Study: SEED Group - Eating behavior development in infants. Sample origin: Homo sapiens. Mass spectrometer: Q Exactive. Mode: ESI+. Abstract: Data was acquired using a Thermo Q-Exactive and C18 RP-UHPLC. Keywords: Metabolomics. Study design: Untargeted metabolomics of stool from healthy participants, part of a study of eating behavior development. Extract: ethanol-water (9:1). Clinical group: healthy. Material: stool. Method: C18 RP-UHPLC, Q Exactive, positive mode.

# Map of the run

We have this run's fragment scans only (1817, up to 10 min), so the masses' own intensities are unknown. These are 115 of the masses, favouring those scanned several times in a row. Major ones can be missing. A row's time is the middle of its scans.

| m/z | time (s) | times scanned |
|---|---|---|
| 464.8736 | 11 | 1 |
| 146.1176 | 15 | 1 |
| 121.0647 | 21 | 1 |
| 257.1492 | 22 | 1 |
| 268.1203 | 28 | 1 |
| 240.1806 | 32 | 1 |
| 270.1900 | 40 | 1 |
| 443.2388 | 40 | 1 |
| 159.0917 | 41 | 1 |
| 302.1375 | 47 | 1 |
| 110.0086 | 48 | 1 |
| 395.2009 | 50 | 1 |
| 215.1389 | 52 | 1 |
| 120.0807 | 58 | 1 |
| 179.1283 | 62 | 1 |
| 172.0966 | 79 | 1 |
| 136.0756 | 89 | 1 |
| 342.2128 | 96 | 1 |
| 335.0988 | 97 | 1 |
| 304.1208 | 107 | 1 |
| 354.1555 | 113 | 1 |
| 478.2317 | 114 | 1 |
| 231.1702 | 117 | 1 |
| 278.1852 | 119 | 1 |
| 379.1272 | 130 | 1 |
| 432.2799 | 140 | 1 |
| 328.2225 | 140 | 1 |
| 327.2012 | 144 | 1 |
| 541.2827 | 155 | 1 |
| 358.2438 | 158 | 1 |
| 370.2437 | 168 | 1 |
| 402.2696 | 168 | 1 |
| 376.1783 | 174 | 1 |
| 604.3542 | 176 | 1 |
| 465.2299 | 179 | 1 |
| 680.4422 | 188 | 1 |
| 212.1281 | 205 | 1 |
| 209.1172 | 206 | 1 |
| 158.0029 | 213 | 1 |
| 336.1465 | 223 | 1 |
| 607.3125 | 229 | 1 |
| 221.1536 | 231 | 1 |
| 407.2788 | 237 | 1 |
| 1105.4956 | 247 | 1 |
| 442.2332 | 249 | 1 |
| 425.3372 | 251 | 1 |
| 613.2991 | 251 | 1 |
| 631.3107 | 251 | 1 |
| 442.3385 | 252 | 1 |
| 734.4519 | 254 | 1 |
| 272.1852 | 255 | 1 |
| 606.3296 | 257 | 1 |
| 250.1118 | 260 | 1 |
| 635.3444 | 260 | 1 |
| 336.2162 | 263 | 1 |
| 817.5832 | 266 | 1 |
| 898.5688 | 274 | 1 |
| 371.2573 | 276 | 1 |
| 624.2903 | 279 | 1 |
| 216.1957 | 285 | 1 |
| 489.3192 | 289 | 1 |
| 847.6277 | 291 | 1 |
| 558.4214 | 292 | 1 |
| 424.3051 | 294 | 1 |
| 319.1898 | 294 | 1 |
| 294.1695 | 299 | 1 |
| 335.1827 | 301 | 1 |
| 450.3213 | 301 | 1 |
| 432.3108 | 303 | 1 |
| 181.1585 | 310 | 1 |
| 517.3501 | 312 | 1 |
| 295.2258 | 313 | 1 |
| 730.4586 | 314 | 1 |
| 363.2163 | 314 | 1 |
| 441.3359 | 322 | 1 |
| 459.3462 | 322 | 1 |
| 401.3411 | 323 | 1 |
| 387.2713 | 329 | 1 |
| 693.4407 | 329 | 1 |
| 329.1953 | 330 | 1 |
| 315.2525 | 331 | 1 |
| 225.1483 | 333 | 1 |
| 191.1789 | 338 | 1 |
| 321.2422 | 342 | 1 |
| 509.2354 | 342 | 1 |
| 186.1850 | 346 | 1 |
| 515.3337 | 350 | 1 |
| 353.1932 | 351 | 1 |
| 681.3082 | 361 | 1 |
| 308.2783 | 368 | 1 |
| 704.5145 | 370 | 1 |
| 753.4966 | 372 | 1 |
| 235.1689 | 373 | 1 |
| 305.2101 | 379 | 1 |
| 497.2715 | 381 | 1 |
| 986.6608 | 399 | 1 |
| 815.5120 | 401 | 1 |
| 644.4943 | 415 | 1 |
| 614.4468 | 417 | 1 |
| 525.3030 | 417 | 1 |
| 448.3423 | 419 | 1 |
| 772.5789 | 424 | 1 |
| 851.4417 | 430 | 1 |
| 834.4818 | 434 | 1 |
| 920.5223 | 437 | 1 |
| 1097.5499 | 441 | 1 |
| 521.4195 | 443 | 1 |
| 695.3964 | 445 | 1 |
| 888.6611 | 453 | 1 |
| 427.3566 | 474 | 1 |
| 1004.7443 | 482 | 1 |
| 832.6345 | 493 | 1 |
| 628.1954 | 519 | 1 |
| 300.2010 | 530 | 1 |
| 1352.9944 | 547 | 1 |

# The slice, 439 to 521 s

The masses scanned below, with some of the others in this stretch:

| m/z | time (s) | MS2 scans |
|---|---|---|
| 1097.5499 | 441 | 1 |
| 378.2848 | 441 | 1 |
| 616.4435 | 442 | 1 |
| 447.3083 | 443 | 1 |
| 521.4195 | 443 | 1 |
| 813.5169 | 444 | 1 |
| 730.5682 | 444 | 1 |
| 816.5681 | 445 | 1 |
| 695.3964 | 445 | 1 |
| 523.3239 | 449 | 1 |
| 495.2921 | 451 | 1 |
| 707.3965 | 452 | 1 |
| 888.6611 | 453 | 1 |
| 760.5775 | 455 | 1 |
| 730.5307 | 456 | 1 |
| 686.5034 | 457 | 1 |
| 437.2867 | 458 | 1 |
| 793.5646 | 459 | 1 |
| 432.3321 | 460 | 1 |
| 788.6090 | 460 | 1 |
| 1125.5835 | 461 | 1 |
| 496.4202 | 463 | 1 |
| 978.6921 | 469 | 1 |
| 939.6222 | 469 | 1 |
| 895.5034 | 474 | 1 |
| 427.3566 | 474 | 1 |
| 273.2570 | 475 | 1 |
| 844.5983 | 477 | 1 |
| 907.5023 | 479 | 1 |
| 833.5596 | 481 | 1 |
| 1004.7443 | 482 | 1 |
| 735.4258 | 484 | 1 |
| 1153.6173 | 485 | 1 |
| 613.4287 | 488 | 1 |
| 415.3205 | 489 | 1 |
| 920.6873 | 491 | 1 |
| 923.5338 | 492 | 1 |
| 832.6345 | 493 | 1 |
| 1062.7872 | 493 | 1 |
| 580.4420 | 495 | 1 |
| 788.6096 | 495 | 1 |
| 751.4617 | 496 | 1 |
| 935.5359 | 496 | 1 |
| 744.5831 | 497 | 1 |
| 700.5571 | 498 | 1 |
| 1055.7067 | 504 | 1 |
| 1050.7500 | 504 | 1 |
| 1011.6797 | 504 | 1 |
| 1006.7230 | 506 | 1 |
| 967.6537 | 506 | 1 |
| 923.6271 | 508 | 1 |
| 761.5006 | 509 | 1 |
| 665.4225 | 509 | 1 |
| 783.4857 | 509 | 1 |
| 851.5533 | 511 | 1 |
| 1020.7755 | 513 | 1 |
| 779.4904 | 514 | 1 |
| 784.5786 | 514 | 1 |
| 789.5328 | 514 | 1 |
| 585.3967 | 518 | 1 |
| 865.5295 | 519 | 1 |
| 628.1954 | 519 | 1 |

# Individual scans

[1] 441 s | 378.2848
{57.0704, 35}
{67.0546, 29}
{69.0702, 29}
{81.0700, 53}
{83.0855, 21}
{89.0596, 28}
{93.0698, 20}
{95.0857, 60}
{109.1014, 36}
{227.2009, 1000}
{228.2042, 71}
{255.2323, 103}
C19H40NO6+; most likely C19H36O6 as [M+NH4]+. No structure assigned. (p = 0.92).
Peak assignments:
- 81.0700: C6H9+
- 95.0857: C7H11+
- 227.2009: C14H27O2+
- 255.2323: C16H31O2+
Candidates for C19H36O6 [M+NH4]+, with the chance of each:
- 3-[2-(2-dodecanoyloxyethoxy)ethoxy]propanoic acid, CCCCCCCCCCCC(=O)OCCOCCOCCC(=O)O, p=0.33
- 2-[2-(2-methoxy-2-oxoethoxy)ethoxy]ethyl dodecanoate, CCCCCCCCCCCC(=O)OCCOCCOCC(=O)OC, p=0.13
- other, p=0.54

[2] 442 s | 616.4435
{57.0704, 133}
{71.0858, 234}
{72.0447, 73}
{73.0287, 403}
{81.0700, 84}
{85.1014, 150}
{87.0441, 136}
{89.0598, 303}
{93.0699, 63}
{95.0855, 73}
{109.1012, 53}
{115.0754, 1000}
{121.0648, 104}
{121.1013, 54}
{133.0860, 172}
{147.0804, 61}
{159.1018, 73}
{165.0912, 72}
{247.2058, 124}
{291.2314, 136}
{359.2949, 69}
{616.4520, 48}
Formula only (level 4): ion C33H62NO9+; adduct uncertain.
Peak assignments:
- 57.0704: C4H9+
- 71.0858: C5H11+
- 72.0447: C3H6NO+
- 73.0287: C3H5O2+
- 81.0700: C6H9+
- 85.1014: C6H13+
- 87.0441: C4H7O2+
- 93.0699: C7H9+
- 95.0855: C7H11+
- 109.1012: C8H13+
- 115.0754: C6H11O2+
- 121.0648: C8H9O+
- 147.0804: C10H11O+
- 159.1018: C8H15O3+
- 165.0912: C10H13O2+
- 247.2058: C17H27O+
- 291.2314: C19H31O2+

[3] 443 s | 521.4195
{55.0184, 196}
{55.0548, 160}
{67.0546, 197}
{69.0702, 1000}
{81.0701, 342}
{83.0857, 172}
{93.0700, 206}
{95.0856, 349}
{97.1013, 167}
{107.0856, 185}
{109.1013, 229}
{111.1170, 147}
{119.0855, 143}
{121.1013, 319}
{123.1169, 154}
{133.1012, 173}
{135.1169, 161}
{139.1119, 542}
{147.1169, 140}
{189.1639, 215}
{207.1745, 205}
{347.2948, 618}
C32H57O5+; most likely C32H56O5 as [M+H]+. No structure assigned. (p = 0.71).
Peak assignments:
- 55.0184: C3H3O+
- 55.0548: C4H7+
- 67.0546: C5H7+
- 69.0702: C5H9+
- 81.0701: C6H9+
- 83.0857: C6H11+
- 93.0700: C7H9+
- 95.0856: C7H11+
- 97.1013: C7H13+
- 107.0856: C8H11+
- 109.1013: C8H13+
- 111.1170: C8H15+
- 119.0855: C9H11+
- 123.1169: C9H15+
- 133.1012: C10H13+
- 135.1169: C10H15+
- 139.1119: C9H15O+
- 147.1169: C11H15+
- 189.1639: C14H21+
- 207.1745: C14H23O+
- 347.2948: C23H39O2+

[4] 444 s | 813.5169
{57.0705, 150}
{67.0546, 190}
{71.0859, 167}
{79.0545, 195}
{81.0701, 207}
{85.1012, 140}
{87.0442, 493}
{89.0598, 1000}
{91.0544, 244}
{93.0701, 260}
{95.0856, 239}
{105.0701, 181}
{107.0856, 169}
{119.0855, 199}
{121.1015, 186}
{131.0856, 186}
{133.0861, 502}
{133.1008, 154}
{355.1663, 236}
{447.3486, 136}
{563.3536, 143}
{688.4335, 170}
By mass alone: 133.1008 C10H13+, 133.0861 C6H13O3+, 131.0856 C10H11+, 119.0855 C9H11+, 107.0856 C8H11+, 105.0701 C8H9+, 95.0856 C7H11+, 93.0701 C7H9+, 91.0544 C7H7+, 89.0598 C4H9O2+, 87.0442 C4H7O2+, 85.1012 C6H13+, 81.0701 C6H9+, 79.0545 C6H7+, 71.0859 C5H11+, 67.0546 C5H7+, 57.0705 C4H9+. Often a marker: 133.0861 (polyethylene glycol unit), 91.0544 (benzyl or tropylium), 89.0598 (polyethylene glycol unit); isomers are possible.

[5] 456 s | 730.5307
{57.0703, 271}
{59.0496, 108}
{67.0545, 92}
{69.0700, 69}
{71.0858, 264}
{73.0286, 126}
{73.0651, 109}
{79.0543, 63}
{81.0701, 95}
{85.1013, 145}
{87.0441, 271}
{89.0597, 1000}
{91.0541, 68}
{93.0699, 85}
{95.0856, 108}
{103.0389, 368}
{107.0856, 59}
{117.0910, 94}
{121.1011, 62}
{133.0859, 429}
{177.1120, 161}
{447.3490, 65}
C36H76NO13+; most likely C36H72O13 as [M+NH4]+. No structure assigned. (p = 0.94).
Peak assignments:
- 57.0703: C4H9+
- 59.0496: C3H7O+
- 67.0545: C5H7+
- 69.0700: C5H9+
- 71.0858: C5H11+
- 73.0286: C3H5O2+
- 73.0651: C4H9O+
- 79.0543: C6H7+
- 81.0701: C6H9+
- 85.1013: C6H13+
- 87.0441: C4H7O2+
- 89.0597: C4H9O2+
- 91.0541: C7H7+
- 93.0699: C7H9+
- 95.0856: C7H11+
- 103.0389: C4H7O3+
- 107.0856: C8H11+
- 117.0910: C6H13O2+
- 133.0859: C6H13O3+
- 177.1120: C8H17O4+

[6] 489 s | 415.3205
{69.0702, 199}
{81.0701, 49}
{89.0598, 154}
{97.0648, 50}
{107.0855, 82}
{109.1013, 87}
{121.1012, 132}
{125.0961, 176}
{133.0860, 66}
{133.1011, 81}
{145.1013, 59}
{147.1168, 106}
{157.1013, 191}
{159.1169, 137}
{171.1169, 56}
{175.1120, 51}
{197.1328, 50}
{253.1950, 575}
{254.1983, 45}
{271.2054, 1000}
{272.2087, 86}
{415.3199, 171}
Level 3: C27H42O3 | [M+H]+ | diosgenin or isomer | CC1CCC2(OC1)OC1CC3C4CC=C5CC(O)CCC5(C)C4CCC3(C)C1C2C.
Peak assignments:
- 81.0701: C6H9+
- 107.0855: C8H11+
- 109.1013: C8H13+
- 133.1011: C10H13+
- 145.1013: C11H13+
- 147.1168: C11H15+
- 157.1013: C12H13+
- 159.1169: C12H15+
- 171.1169: C13H15+
- 175.1120: C12H15O+
- 197.1328: C15H17+
- 253.1950: C19H25+
- 271.2054: C19H27O+
- 415.3199: C27H43O3+ precursor

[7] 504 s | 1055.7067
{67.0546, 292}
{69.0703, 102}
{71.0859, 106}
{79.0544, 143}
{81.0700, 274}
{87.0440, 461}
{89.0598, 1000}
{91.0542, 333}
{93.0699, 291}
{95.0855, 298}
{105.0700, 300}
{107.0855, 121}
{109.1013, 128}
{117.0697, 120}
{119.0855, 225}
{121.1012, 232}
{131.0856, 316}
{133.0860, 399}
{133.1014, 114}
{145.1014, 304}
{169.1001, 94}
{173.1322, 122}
C52H104NaO19+; most likely C52H104O19 as [M+Na]+. No structure assigned. Another ion of the same compound would help confirm this. (p = 0.86).
Peak assignments:
- 67.0546: C5H7+
- 69.0703: C5H9+
- 71.0859: C5H11+
- 79.0544: C6H7+
- 81.0700: C6H9+
- 87.0440: C4H7O2+
- 89.0598: C4H9O2+
- 91.0542: C7H7+
- 93.0699: C7H9+
- 95.0855: C7H11+
- 105.0700: C8H9+
- 107.0855: C8H11+
- 109.1013: C8H13+
- 117.0697: C9H9+
- 119.0855: C9H11+
- 131.0856: C10H11+
- 133.0860: C6H13O3+
- 133.1014: C10H13+
- 145.1014: C11H13+
- 173.1322: C13H17+

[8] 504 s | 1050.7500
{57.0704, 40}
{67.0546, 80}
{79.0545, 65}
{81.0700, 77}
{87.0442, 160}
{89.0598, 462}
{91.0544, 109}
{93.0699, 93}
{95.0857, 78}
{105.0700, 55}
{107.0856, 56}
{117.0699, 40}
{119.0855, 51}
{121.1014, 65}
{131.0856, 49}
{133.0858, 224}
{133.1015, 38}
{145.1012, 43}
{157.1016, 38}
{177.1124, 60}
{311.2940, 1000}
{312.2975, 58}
Comes out with scan 7, and together they fit one molecule, C52H104O19, as [M+Na]+ there and [M+NH4]+ here. So this ion is probably C52H108NO19+.
Peak assignments:
- 67.0546: C5H7+
- 79.0545: C6H7+
- 81.0700: C6H9+
- 87.0442: C4H7O2+
- 89.0598: C4H9O2+
- 91.0544: C7H7+
- 93.0699: C7H9+
- 95.0857: C7H11+
- 105.0700: C8H9+
- 107.0856: C8H11+
- 119.0855: C9H11+
- 131.0856: C10H11+
- 133.0858: C6H13O3+
- 145.1012: C11H13+
- 177.1124: C8H17O4+
- 311.2940: C20H39O2+
Candidates for C52H104O19 [M+NH4]+, with the chance of each:
- CCCCCCCCCCCCCCCCCC(=O)OCCOCCOCCOCCOCCOCCOCCOCCOCCOCCOCCOCCOCCOCCOCCOCCOCCO (in silico), p=0.19
- other, p=0.81

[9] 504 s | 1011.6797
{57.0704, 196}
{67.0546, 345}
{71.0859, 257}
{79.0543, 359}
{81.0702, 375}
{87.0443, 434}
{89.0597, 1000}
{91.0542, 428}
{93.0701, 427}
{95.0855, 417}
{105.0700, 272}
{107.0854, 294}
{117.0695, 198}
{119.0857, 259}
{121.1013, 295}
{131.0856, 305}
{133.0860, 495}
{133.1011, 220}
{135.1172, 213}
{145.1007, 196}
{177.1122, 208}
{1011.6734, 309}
C50H100NaO18+; most likely C50H100O18 as [M+Na]+. No structure assigned. Another ion of the same compound would help confirm this. (p = 0.84).
Peak assignments:
- 57.0704: C4H9+
- 67.0546: C5H7+
- 71.0859: C5H11+
- 79.0543: C6H7+
- 81.0702: C6H9+
- 87.0443: C4H7O2+
- 89.0597: C4H9O2+
- 91.0542: C7H7+
- 93.0701: C7H9+
- 95.0855: C7H11+
- 105.0700: C8H9+
- 107.0854: C8H11+
- 117.0695: C9H9+
- 119.0857: C9H11+
- 131.0856: C10H11+
- 133.0860: C6H13O3+
- 133.1011: C10H13+
- 135.1172: C10H15+
- 145.1007: C11H13+
- 177.1122: C8H17O4+
- 1011.6734: C50H100NaO18+ precursor

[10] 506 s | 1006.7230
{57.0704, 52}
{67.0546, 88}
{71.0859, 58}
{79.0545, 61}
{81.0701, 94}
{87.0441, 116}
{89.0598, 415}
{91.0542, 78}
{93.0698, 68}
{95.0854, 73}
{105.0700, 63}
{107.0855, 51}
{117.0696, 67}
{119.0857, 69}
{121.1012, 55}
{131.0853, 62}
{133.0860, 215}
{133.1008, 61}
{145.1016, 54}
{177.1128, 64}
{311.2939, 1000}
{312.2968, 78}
Appears at about the same time as scan 9, and the two masses fit one molecule, C50H100O18, as [M+Na]+ there and [M+NH4]+ here. That would make the ion C50H104NO18+.
Peak assignments:
- 57.0704: C4H9+
- 67.0546: C5H7+
- 71.0859: C5H11+
- 79.0545: C6H7+
- 81.0701: C6H9+
- 87.0441: C4H7O2+
- 89.0598: C4H9O2+
- 91.0542: C7H7+
- 93.0698: C7H9+
- 95.0854: C7H11+
- 105.0700: C8H9+
- 107.0855: C8H11+
- 117.0696: C9H9+
- 119.0857: C9H11+
- 131.0853: C10H11+
- 133.0860: C6H13O3+
- 133.1008: C10H13+
- 145.1016: C11H13+
- 177.1128: C8H17O4+
- 311.2939: C20H39O2+
Candidates for C50H100O18 [M+NH4]+, with the chance of each:
- CCCCCCCCCCCCCCCCCC(=O)OCCOCCOCCOCCOCCOCCOCCOCCOCCOCCOCCOCCOCCOCCOCCOCCO (in silico), p=0.16
- other, p=0.84

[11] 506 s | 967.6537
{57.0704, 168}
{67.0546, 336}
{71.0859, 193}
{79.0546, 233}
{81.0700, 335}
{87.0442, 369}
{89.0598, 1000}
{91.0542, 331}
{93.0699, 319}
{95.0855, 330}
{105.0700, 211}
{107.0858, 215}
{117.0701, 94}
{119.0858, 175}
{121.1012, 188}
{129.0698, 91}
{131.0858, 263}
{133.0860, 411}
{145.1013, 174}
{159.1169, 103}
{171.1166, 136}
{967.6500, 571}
C48H96NaO17+; most likely C48H96O17 as [M+Na]+. No structure assigned. Another ion of the same compound would help confirm this. (p = 0.73).
Peak assignments:
- 57.0704: C4H9+
- 67.0546: C5H7+
- 71.0859: C5H11+
- 79.0546: C6H7+
- 81.0700: C6H9+
- 87.0442: C4H7O2+
- 89.0598: C4H9O2+
- 91.0542: C7H7+
- 93.0699: C7H9+
- 95.0855: C7H11+
- 105.0700: C8H9+
- 107.0858: C8H11+
- 117.0701: C9H9+
- 119.0858: C9H11+
- 129.0698: C10H9+
- 131.0858: C10H11+
- 133.0860: C6H13O3+
- 145.1013: C11H13+
- 159.1169: C12H15+
- 171.1166: C13H15+
- 967.6500: C48H96NaO17+ precursor

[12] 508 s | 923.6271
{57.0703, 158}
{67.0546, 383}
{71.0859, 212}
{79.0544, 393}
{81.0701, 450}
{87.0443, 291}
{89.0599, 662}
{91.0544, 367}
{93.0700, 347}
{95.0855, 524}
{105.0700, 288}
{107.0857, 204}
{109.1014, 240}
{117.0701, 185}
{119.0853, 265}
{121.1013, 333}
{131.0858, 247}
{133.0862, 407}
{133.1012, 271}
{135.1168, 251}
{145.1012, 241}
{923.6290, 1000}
Tentative composition C46H92NaO16+. This scan alone may not settle the call. (p = 0.72).
Peak assignments:
- 57.0703: C4H9+
- 67.0546: C5H7+
- 71.0859: C5H11+
- 79.0544: C6H7+
- 81.0701: C6H9+
- 87.0443: C4H7O2+
- 89.0599: C4H9O2+
- 91.0544: C7H7+
- 93.0700: C7H9+
- 95.0855: C7H11+
- 105.0700: C8H9+
- 107.0857: C8H11+
- 109.1014: C8H13+
- 117.0701: C9H9+
- 119.0853: C9H11+
- 131.0858: C10H11+
- 133.0862: C6H13O3+
- 133.1012: C10H13+
- 135.1168: C10H15+
- 145.1012: C11H13+
- 923.6290: C46H92NaO16+ precursor
Candidates for C46H92O16 [M+Na]+, with the chance of each:
- CCCCCCCCCCCCCCCCCC(=O)OCCOCCOCCOCCOCCOCCOCCOCCOCCOCCOCCOCCOCCOCCO, p=0.29
- other, p=0.71

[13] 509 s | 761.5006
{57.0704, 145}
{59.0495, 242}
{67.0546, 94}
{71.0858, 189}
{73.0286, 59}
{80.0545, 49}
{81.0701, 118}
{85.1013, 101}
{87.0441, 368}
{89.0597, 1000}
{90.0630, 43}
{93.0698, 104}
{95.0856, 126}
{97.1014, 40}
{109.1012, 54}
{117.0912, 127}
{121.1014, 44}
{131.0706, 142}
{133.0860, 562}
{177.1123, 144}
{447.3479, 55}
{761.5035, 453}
[M+Na]+ of C38H74O13; a weak lead is CCCCCCCCCCCCCCCCCC(=O)OCCOCCOCCOCCOCCOCCOCCOCCOCCOCC(=O)O or something close to it. This scan alone may not settle the call. (p = 0.59).
Peak assignments:
- 57.0704: C4H9+
- 59.0495: C3H7O+
- 67.0546: C5H7+
- 71.0858: C5H11+
- 73.0286: C3H5O2+
- 81.0701: C6H9+
- 85.1013: C6H13+
- 87.0441: C4H7O2+
- 89.0597: C4H9O2+
- 93.0698: C7H9+
- 95.0856: C7H11+
- 109.1012: C8H13+
- 117.0912: C6H13O2+
- 131.0706: C6H11O3+
- 133.0860: C6H13O3+
- 177.1123: C8H17O4+
- 761.5035: C38H74NaO13+ precursor

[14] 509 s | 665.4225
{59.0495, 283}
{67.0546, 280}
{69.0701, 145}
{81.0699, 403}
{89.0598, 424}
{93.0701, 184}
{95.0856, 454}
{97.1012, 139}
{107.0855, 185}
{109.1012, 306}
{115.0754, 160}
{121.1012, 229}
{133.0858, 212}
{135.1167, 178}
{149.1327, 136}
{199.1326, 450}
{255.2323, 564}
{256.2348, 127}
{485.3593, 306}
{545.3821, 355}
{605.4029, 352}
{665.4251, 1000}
Tentative composition C35H62NaO10+. This scan alone may not settle the call. (p = 0.74).
Peak assignments:
- 59.0495: C3H7O+
- 67.0546: C5H7+
- 69.0701: C5H9+
- 81.0699: C6H9+
- 93.0701: C7H9+
- 95.0856: C7H11+
- 97.1012: C7H13+
- 107.0855: C8H11+
- 109.1012: C8H13+
- 115.0754: C6H11O2+
- 135.1167: C10H15+
- 149.1327: C11H17+
- 199.1326: C11H19O3+
- 255.2323: C16H31O2+
- 485.3593: C29H50NaO4+
- 605.4029: C33H58NaO8+ (C2H4O2 lost)
- 665.4251: C35H62NaO10+ precursor

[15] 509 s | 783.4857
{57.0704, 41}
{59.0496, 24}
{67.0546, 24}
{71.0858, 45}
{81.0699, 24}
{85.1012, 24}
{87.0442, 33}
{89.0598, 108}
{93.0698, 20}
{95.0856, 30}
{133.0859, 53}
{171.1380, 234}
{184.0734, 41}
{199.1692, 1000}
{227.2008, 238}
By mass alone: 171.1380 C10H19O2+, 133.0859 C6H13O3+, 89.0598 C4H9O2+.

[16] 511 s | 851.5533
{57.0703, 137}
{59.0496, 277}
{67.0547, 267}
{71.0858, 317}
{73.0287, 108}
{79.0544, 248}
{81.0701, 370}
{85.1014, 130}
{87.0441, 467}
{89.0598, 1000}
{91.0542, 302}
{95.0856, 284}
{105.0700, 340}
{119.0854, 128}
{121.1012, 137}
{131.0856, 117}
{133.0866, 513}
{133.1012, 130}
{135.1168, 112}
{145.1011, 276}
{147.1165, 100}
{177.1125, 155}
By mass alone: 147.1165 C11H15+, 145.1011 C11H13+, 135.1168 C10H15+, 133.1012 C10H13+, 133.0866 C6H13O3+, 131.0856 C10H11+, 119.0854 C9H11+, 105.0700 C8H9+, 95.0856 C7H11+, 91.0542 C7H7+, 89.0598 C4H9O2+, 87.0441 C4H7O2+, 85.1014 C6H13+, 81.0701 C6H9+, 79.0544 C6H7+, 73.0287 C3H5O2+, 71.0858 C5H11+, 67.0547 C5H7+, 59.0496 C3H7O+, 57.0703 C4H9+. Often a marker: 133.0866 (polyethylene glycol unit), 91.0542 (benzyl or tropylium), 89.0598 (polyethylene glycol unit); isomers are possible.

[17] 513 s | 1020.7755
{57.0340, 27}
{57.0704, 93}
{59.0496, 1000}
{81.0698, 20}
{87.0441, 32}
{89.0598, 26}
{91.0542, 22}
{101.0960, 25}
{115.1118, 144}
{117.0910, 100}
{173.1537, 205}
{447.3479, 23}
By mass alone: 173.1537 C10H21O2+, 117.0910 C6H13O2+, 115.1118 C7H15O+, 59.0496 C3H7O+, 57.0704 C4H9+.

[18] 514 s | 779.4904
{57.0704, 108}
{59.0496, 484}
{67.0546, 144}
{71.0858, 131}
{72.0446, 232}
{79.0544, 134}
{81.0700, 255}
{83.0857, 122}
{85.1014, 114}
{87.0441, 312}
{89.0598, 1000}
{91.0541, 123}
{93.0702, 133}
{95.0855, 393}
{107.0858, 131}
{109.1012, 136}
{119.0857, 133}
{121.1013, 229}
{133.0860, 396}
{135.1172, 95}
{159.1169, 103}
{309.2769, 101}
By mass alone: 159.1169 C12H15+, 135.1172 C10H15+, 133.0860 C6H13O3+, 119.0857 C9H11+, 109.1012 C8H13+, 107.0858 C8H11+, 95.0855 C7H11+, 93.0702 C7H9+, 91.0541 C7H7+, 89.0598 C4H9O2+, 87.0441 C4H7O2+, 85.1014 C6H13+, 83.0857 C6H11+, 81.0700 C6H9+, 79.0544 C6H7+, 72.0446 C3H6NO+, 71.0858 C5H11+, 67.0546 C5H7+, 59.0496 C3H7O+, 57.0704 C4H9+. Often a marker: 133.0860 (polyethylene glycol unit), 89.0598 (polyethylene glycol unit); isomers are possible.

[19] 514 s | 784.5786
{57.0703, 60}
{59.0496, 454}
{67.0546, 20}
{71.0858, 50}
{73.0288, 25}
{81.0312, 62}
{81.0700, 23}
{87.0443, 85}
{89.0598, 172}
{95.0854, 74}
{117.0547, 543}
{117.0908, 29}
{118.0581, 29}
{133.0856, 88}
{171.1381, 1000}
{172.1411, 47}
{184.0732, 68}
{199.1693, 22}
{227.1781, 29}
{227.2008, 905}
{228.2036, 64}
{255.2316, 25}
C40H82NO13+; most likely C40H78O13 as [M+NH4]+. No structure assigned. This scan alone may not settle the call. (p = 0.88).
Peak assignments:
- 57.0703: C4H9+
- 59.0496: C3H7O+
- 71.0858: C5H11+
- 87.0443: C4H7O2+
- 89.0598: C4H9O2+
- 95.0854: C7H11+
- 117.0547: C5H9O3+
- 133.0856: C6H13O3+
- 171.1381: C10H19O2+
- 227.2008: C14H27O2+
Candidates for C40H78O13 [M+NH4]+, with the chance of each:
- CCCCCCCCCCCCCC(=O)OCCOCCOCCOCCOCCOCCOCCOCCOCCOCCOC(=O)CCCCC (in silico), p=0.18
- other, p=0.82

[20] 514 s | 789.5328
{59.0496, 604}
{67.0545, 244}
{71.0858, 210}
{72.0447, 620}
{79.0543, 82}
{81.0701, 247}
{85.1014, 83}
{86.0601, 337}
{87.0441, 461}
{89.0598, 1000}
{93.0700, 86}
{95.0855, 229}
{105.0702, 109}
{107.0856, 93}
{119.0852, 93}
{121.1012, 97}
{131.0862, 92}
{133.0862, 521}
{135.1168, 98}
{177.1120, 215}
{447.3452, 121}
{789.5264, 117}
Elutes with scan 19, and together they fit one molecule, C40H78O13, as [M+NH4]+ there and [M+Na]+ here. That would make the ion C40H78NaO13+.
Peak assignments:
- 59.0496: C3H7O+
- 67.0545: C5H7+
- 71.0858: C5H11+
- 79.0543: C6H7+
- 81.0701: C6H9+
- 85.1014: C6H13+
- 87.0441: C4H7O2+
- 89.0598: C4H9O2+
- 93.0700: C7H9+
- 95.0855: C7H11+
- 105.0702: C8H9+
- 107.0856: C8H11+
- 119.0852: C9H11+
- 131.0862: C10H11+
- 133.0862: C6H13O3+
- 135.1168: C10H15+
- 177.1120: C8H17O4+
- 447.3452: C26H48NaO4+
- 789.5264: C40H78NaO13+ precursor

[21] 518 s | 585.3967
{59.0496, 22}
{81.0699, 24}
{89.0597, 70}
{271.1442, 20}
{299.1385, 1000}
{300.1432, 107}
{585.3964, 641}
Tentative composition C30H58NaO9+. This scan alone may not settle the call.

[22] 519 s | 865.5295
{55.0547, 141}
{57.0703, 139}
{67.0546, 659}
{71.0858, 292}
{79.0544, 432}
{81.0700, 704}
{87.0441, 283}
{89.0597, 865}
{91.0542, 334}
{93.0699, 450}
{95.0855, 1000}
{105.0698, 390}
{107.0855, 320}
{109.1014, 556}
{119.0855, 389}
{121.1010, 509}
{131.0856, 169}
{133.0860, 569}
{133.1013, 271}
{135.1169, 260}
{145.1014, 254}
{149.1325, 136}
By mass alone: 149.1325 C11H17+, 145.1014 C11H13+, 135.1169 C10H15+, 133.1013 C10H13+, 133.0860 C6H13O3+, 131.0856 C10H11+, 119.0855 C9H11+, 109.1014 C8H13+, 107.0855 C8H11+, 105.0698 C8H9+, 95.0855 C7H11+, 93.0699 C7H9+, 91.0542 C7H7+, 89.0597 C4H9O2+, 87.0441 C4H7O2+, 81.0700 C6H9+, 79.0544 C6H7+, 71.0858 C5H11+, 67.0546 C5H7+, 57.0703 C4H9+, 55.0547 C4H7+. Often a marker: 133.0860 (polyethylene glycol unit), 91.0542 (benzyl or tropylium), 89.0597 (polyethylene glycol unit); isomers are possible.

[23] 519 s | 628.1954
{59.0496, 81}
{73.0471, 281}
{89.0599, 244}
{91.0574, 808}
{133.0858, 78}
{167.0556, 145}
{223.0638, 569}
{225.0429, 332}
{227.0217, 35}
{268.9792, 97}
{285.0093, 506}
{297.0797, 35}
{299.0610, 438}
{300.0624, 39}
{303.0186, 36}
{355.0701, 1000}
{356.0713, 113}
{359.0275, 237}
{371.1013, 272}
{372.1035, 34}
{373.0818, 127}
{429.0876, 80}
Reads as siloxane background ion. (p = 0.95)

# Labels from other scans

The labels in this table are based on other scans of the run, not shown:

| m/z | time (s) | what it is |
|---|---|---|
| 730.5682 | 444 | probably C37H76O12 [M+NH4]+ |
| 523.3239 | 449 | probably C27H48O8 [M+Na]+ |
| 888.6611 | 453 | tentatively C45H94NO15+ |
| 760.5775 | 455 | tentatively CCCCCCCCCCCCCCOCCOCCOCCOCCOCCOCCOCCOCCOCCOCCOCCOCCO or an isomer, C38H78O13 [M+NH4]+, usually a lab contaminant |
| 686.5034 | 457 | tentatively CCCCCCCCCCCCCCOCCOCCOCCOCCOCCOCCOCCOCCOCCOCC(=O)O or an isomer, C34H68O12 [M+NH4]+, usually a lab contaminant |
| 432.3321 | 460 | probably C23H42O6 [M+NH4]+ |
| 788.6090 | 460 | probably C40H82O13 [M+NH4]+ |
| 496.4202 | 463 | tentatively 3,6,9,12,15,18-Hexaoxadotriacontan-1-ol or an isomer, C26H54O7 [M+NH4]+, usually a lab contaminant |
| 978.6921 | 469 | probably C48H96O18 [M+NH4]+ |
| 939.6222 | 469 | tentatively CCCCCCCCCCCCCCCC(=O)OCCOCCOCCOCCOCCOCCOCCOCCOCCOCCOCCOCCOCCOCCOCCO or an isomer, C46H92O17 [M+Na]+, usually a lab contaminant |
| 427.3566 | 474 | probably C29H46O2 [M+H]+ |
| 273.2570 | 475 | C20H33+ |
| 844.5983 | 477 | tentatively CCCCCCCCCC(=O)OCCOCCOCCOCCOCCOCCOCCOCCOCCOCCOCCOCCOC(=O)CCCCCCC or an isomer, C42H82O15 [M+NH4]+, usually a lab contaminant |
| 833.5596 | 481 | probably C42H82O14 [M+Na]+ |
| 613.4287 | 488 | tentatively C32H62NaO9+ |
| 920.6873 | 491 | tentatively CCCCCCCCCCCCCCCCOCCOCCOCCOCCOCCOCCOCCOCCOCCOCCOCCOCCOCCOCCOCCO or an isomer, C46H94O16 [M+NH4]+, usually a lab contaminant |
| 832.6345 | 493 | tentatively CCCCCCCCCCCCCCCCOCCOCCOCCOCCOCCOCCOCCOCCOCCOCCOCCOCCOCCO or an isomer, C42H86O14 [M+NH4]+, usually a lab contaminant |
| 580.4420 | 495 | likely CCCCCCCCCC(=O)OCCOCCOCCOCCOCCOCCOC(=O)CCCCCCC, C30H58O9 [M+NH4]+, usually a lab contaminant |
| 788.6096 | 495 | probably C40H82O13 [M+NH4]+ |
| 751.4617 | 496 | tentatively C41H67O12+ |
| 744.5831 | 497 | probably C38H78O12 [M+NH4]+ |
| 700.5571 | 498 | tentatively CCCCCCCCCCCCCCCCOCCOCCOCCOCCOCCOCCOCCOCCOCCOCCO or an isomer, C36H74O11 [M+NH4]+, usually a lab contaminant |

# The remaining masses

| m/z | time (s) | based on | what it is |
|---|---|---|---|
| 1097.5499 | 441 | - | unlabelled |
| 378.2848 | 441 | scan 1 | probably C19H36O6 [M+NH4]+ |
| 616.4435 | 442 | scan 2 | C33H62NO9+ |
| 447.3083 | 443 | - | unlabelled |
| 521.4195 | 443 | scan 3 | probably C32H56O5 [M+H]+ |
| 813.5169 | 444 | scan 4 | unlabelled |
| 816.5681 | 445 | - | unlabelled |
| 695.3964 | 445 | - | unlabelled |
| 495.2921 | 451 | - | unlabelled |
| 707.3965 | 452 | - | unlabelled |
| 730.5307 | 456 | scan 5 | probably C36H72O13 [M+NH4]+ |
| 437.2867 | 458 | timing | probably [M+Na]+ of the molecule that gives 432.3321 (C23H42O6) |
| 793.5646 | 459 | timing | probably [M+Na]+ of the molecule that gives 788.6090 (C40H82O13) |
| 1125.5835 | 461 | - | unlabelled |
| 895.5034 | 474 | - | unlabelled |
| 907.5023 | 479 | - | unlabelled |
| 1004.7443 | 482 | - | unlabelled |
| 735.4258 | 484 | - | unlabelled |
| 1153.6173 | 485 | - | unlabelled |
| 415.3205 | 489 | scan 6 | tentatively diosgenin or an isomer, C27H42O3 [M+H]+ |
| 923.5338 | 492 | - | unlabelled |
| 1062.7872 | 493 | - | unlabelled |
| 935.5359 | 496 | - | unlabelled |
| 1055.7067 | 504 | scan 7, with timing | probably [M+Na]+ of the molecule that gives 1050.7500 (C52H104O19) |
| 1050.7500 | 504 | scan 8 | probably C52H104O19 [M+NH4]+ |
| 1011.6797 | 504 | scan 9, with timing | probably [M+Na]+ of the molecule that gives 1006.7230 (C50H100O18) |
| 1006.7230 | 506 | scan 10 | probably C50H100O18 [M+NH4]+ |
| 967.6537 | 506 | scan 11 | probably C48H96O17 [M+Na]+ |
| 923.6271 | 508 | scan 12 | tentatively C46H92NaO16+ |
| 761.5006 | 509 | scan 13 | tentatively CCCCCCCCCCCCCCCCCC(=O)OCCOCCOCCOCCOCCOCCOCCOCCOCCOCC(=O)O or an isomer, C38H74O13 [M+Na]+, usually a lab contaminant |
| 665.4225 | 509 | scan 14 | tentatively C35H62NaO10+ |
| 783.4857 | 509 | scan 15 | unlabelled |
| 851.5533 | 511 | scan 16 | unlabelled |
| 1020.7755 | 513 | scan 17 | unlabelled |
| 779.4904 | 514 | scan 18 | unlabelled |
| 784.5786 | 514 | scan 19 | probably C40H78O13 [M+NH4]+ |
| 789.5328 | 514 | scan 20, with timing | probably [M+Na]+ of the molecule that gives 784.5786 (C40H78O13) |
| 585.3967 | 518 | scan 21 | tentatively C30H58NaO9+ |
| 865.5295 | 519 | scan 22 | unlabelled |
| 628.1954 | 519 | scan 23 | probably a siloxane background ion |

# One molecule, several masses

- At 460 s, 2 masses probably come from one molecule, C23H42O6: 432.3321 [M+NH4]+ and 437.2867 [M+Na]+.
- At 460 s, 2 masses probably come from one molecule, C40H82O13: 788.6090 [M+NH4]+ and 793.5646 [M+Na]+.
- At 504 s, 2 masses probably come from one molecule, C52H104O19: 1050.7500 [M+NH4]+ and 1055.7067 [M+Na]+.
- At 506 s, 2 masses probably come from one molecule, C50H100O18: 1006.7230 [M+NH4]+ and 1011.6797 [M+Na]+.
- At 514 s, 2 masses probably come from one molecule, C40H78O13: 784.5786 [M+NH4]+ and 789.5328 [M+Na]+.